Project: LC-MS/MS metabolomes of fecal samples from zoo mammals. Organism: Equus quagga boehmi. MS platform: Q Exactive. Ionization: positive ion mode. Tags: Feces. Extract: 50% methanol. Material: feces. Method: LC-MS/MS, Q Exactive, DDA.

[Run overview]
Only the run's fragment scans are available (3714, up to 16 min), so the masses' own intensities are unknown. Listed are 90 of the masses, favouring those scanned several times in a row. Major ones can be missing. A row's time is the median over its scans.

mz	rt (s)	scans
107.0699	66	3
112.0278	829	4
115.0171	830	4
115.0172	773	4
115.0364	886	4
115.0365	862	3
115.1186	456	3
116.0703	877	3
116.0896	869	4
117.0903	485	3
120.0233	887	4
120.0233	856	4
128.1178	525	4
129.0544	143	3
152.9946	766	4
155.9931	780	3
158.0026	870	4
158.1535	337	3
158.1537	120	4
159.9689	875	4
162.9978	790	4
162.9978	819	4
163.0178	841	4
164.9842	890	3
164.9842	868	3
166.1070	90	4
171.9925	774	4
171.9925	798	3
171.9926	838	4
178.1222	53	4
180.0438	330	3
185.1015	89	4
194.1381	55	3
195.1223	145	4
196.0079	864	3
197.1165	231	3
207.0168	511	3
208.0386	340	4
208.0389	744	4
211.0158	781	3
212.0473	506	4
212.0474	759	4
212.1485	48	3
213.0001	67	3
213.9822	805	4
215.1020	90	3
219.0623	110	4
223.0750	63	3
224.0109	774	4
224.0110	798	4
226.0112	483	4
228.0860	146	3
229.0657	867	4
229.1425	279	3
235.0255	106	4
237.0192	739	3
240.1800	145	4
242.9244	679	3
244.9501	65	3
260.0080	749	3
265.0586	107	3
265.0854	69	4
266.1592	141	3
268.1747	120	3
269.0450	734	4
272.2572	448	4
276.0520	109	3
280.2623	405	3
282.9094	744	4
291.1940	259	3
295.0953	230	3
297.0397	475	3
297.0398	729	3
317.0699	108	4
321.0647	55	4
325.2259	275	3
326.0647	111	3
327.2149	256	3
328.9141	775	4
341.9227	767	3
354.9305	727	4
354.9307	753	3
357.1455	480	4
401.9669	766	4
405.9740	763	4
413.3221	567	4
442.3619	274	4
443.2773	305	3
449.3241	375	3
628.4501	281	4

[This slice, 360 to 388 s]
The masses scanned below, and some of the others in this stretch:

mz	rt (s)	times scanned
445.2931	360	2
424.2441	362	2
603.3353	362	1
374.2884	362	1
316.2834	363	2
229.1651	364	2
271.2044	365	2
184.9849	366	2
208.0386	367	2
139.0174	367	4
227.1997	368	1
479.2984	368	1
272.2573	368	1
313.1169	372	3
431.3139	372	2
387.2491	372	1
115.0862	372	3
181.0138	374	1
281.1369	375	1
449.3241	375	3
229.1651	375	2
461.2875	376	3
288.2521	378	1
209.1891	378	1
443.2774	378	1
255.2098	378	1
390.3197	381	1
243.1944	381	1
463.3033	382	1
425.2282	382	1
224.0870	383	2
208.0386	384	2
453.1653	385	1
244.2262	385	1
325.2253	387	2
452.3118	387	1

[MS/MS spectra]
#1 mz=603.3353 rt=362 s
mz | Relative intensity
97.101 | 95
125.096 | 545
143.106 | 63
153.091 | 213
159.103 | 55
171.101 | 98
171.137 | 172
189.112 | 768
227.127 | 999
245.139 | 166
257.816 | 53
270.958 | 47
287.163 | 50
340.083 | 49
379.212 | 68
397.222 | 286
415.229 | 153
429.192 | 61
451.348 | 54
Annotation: Assigned ions: 227.127 C12H19O4+, 189.112 C9H17O4+, 125.096 C8H13O+. Ion formula probably C30H51O12+.

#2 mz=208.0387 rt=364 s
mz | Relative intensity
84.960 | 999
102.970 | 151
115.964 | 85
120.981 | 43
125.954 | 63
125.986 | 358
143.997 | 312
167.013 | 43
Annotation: Reads as calcium adduct ion (CaC7H10N3O2+).

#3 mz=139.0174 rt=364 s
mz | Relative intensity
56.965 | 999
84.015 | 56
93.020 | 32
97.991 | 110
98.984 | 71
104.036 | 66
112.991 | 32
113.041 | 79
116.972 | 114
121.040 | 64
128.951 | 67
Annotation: Reads as calcium adduct ion (CaC4H7N2O+).

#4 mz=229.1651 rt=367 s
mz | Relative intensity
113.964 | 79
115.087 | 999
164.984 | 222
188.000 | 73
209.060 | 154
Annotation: Composition C10H21N4O2+; not identified further.

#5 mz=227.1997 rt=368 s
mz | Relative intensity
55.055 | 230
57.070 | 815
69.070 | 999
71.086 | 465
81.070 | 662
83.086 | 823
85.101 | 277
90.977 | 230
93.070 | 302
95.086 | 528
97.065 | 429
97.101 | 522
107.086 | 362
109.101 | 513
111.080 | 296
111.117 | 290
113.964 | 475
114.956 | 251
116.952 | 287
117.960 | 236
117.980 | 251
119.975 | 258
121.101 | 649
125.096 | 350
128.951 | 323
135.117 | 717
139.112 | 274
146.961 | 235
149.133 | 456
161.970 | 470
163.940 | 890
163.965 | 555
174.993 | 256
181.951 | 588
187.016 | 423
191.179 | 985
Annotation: Composition C14H27O2+; not identified further.
Possible structures for C14H28O3 [M+H-H2O]+ (probability):
- hydroxytetradecanoate, CCCCCCCCCCCC(O)CC(=O)O 0.10
- none of these 0.90

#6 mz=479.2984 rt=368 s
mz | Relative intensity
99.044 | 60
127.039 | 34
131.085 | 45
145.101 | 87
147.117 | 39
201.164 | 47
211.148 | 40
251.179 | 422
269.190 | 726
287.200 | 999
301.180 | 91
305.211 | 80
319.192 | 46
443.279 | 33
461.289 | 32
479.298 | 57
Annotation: Assigned product ions: 287.200 C19H27O2+, 269.190 C19H25O+, 251.179 C19H23+. C27H43O7+; most likely C27H42O7 as [M+H]+. No structure assigned.

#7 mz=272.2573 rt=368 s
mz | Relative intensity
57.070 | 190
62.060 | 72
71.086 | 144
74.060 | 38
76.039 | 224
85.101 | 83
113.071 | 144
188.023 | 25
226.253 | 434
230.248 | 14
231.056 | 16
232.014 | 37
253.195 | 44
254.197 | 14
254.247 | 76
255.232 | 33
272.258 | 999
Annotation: Losses from the precursor: H2O to 254.247, CH2O2 to 226.253. [M+H]+ of C16H33NO2; a weak lead is 2-(tetradecylamino)acetic acid, CCCCCCCCCCCCCCNCC(=O)O or something close to it. Class: Carboxylic acids and derivatives.

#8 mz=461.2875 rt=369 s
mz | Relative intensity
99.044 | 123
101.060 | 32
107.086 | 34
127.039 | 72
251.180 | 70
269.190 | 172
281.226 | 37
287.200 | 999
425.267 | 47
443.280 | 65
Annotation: Composition C27H41O6+; not identified further. Class: Steroids and steroid derivatives.

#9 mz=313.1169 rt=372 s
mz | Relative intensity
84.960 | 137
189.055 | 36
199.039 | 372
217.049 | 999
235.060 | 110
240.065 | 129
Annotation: Level 4: C17H16N2O4 | [M+H]+.

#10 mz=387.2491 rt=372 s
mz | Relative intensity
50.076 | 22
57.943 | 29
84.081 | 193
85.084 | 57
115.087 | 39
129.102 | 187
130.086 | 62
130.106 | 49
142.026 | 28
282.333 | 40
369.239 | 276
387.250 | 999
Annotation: Losses from the precursor: H2O to 369.239. Fragments with one fitting formula: 130.086 C6H12NO2+, 129.102 C6H13N2O+, 115.087 C5H11N2O+, 84.081 C5H10N+. Commonly read as 84.081 (lysine or pipecolate immonium), though other structures fit. Ranked ion formulas (unconfirmed): C20H31N6O2+, score 0.28.

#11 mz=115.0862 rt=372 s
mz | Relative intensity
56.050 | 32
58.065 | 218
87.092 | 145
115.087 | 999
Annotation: Losses from the precursor: CO to 87.092. C5H11N2O+; most likely C5H10N2O as [M+H]+. No structure assigned.
Possible structures for C5H10N2O [M+H]+ (probability):
- 1,3-Dimethyl-2-imidazolidinone, CN1CCN(C)C1=O 0.34
- 1-methylpiperazin-2-one, CN1CCNCC1=O 0.07
- none of these 0.59

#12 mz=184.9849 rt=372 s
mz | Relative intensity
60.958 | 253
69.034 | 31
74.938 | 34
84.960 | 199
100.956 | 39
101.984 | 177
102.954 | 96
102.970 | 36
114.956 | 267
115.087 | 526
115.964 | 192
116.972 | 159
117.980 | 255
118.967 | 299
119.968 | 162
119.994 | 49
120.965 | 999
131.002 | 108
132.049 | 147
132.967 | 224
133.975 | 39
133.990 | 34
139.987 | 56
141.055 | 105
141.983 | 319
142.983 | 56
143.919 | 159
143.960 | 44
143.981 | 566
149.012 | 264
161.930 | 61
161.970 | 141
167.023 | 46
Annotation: Likely inorganic or metal-containing ion.

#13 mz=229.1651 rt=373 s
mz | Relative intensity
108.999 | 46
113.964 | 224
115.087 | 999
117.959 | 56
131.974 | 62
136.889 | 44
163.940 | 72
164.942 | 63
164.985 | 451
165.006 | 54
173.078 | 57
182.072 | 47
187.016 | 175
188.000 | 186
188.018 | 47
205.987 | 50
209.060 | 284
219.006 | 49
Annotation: Composition C10H21N4O2+; not identified further.

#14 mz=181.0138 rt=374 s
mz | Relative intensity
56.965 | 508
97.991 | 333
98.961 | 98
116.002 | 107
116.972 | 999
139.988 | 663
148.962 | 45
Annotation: Likely inorganic or metal-containing ion.

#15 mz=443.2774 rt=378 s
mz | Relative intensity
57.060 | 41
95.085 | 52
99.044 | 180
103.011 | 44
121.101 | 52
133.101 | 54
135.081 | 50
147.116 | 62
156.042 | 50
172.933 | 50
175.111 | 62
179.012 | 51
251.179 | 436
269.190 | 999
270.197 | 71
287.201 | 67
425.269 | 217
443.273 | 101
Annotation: Ion formula probably C27H39O5+. Class: Steroids and steroid derivatives.

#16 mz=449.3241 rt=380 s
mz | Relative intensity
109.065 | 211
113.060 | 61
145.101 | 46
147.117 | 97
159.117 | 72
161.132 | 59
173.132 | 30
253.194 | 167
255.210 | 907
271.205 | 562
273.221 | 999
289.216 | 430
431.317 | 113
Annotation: Peaks explained: 273.221 C19H29O+, 255.210 C19H27+. Composition C27H45O5+; not identified further.

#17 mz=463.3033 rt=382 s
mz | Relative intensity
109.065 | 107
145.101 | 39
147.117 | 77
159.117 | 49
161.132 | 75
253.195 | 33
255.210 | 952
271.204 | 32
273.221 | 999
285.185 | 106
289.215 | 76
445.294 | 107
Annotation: Composition C27H43O6+; not identified further.

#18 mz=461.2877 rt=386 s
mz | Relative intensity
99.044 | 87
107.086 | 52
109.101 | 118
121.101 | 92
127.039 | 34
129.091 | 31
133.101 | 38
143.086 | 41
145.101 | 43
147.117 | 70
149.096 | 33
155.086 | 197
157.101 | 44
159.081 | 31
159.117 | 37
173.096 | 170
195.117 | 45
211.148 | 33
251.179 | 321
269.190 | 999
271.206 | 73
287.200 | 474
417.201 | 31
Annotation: Peaks explained: 287.200 C19H27O2+, 269.190 C19H25O+, 251.179 C19H23+, 173.096 C12H13O+, 155.086 C12H11+, 109.101 C8H13+. Composition C27H41O6+; not identified further. Class: Steroids and steroid derivatives.

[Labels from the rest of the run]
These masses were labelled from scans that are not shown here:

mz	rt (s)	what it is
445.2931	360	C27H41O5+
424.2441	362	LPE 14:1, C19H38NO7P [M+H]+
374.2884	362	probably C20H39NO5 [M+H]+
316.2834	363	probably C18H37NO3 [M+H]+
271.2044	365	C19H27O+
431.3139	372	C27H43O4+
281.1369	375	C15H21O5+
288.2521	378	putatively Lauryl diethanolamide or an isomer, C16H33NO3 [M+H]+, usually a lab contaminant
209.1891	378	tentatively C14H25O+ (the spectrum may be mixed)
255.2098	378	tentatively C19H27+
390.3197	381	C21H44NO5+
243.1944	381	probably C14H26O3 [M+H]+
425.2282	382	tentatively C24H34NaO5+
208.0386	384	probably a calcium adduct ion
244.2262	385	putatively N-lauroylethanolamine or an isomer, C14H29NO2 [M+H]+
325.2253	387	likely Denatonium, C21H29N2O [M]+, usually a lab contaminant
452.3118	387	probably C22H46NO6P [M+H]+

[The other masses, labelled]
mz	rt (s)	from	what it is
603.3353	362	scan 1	tentatively C30H51O12+
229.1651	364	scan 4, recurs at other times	C10H21N4O2+ (perhaps background, or a peak's tail)
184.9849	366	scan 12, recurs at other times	probably an inorganic or metal-containing ion (perhaps background, or a peak's tail)
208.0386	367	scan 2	probably a calcium adduct ion
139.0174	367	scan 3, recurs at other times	probably a calcium adduct ion (perhaps background, or a peak's tail)
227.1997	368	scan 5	C14H27O2+
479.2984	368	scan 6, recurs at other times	probably C27H42O7 [M+H]+ (perhaps background, or a peak's tail)
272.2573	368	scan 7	tentatively 2-(tetradecylamino)acetic acid or an isomer, C16H33NO2 [M+H]+
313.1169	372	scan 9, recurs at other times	probably C17H16N2O4 [M+H]+ (perhaps background, or a peak's tail)
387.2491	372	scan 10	unassigned
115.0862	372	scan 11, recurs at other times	probably C5H10N2O [M+H]+ (perhaps background, or a peak's tail)
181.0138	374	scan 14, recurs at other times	probably an inorganic or metal-containing ion (perhaps background, or a peak's tail)
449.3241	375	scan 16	C27H45O5+
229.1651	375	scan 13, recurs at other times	probably C10H21N4O2+ (perhaps background, or a peak's tail)
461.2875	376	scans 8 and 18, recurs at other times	C27H41O6+ (perhaps background, or a peak's tail)
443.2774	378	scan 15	tentatively C27H39O5+
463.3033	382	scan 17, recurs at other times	C27H43O6+ (perhaps background, or a peak's tail)
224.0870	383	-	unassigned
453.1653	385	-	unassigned